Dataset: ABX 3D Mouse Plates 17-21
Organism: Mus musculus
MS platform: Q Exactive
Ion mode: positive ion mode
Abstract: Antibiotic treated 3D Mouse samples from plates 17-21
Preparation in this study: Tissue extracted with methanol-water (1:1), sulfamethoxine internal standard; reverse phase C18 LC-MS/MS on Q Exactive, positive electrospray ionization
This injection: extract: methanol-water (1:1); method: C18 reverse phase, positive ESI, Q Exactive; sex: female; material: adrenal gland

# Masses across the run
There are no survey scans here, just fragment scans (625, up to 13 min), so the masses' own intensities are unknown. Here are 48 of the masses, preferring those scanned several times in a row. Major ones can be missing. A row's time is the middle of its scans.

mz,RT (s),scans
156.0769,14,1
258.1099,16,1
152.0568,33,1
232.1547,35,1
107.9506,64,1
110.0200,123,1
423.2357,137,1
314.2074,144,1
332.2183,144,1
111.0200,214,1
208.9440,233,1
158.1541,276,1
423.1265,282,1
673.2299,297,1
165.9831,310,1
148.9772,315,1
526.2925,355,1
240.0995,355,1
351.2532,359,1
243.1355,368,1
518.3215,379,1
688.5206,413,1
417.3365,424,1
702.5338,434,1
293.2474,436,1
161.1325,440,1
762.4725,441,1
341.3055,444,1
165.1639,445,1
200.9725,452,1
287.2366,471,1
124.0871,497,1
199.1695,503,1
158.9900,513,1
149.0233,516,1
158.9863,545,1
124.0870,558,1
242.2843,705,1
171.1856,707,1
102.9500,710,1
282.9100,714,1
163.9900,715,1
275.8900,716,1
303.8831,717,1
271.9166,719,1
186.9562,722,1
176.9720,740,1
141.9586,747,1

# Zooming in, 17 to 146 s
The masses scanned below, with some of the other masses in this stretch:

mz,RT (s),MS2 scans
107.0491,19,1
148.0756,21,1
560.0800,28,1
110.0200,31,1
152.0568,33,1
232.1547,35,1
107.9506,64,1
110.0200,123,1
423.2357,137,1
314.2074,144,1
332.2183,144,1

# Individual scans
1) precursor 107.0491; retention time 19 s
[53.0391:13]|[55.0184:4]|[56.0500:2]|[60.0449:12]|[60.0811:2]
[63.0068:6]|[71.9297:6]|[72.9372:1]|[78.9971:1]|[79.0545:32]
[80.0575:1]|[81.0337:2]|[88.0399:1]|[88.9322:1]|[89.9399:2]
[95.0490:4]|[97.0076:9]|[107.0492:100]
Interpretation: The ion is C7H7O+. Possibly formed in the source.
Peak formulas, by exact mass:
- 53.0391 C4H5+ (C3H2O lost)
- 55.0184 C3H3O+ (C4H4 lost)
- 79.0545 C6H7+ (CO lost)
- 81.0337 C5H5O+ (C2H2 lost)
- 107.0492 precursor

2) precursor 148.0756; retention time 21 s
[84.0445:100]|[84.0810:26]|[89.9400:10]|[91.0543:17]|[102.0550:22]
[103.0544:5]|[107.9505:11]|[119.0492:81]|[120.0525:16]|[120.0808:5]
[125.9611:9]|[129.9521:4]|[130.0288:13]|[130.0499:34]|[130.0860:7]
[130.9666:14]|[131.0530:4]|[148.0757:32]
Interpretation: The ion is C9H10NO+.
Peak formulas, by exact mass:
- 84.0445 C4H6NO+ (C5H4 lost)
- 91.0543 C7H7+ (C2H3NO lost)
- 103.0544 C8H7+ (CH3NO lost)
- 119.0492 C8H7O+ (CH3N lost)
- 120.0808 C8H10N+ (CO lost)
- 148.0757 precursor

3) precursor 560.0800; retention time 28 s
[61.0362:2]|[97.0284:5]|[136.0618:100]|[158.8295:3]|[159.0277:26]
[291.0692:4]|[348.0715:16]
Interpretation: [M+H]+ of C15H23N5O14P2: Adenosine 5'-diphosphoribose, Nc1ncnc2c1ncn2C1OC(COP(=O)(O)OP(=O)(O)OCC(O)C(O)C(O)C=O)C(O)C1O, or an isomer much like it. Class: Purine nucleotides.
Peak formulas, by exact mass:
- 97.0284 C5H5O2+
- 136.0618 C5H6N5+
- 159.0277 C4H5N3O4+•
Candidates for C15H23N5O14P2 [M+H]+, with the chance of each:
- Adenosine 5'-diphosphoribose, Nc1ncnc2c1ncn2C1OC(COP(=O)(O)OP(=O)(O)OCC2OC(O)C(O)C2O)C(O)C1O 13%
- none of these 87%

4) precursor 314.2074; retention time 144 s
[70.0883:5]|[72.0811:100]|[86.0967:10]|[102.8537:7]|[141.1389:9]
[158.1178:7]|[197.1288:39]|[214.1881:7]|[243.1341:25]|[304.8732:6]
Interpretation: The ion is C15H28N3O4+.
Peak formulas, by exact mass:
- 72.0811 C4H10N+
- 86.0967 C5H12N+
- 141.1389 C8H17N2+
- 158.1178 C8H16NO2+
- 197.1288 C10H17N2O2+
- 243.1341 C11H19N2O4+ (C4H9N lost)

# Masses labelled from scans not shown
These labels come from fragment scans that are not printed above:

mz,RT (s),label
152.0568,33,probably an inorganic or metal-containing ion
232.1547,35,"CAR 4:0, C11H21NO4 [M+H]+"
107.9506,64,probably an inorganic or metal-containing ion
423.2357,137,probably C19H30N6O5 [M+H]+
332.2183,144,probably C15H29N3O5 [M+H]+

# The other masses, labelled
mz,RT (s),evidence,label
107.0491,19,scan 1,C7H7O+
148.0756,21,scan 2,C9H10NO+
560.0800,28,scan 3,"Adenosine 5'-diphosphoribose or an isomer, C15H23N5O14P2 [M+H]+"
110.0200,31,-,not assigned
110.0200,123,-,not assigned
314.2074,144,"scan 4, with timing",probably [M+H-H2O]+ of the molecule that gives 332.2183 (C15H29N3O5)

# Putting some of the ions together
- At 144 s, 2 masses probably come from one molecule, C15H29N3O5: 332.2183 [M+H]+ and 314.2074 [M+H-H2O]+.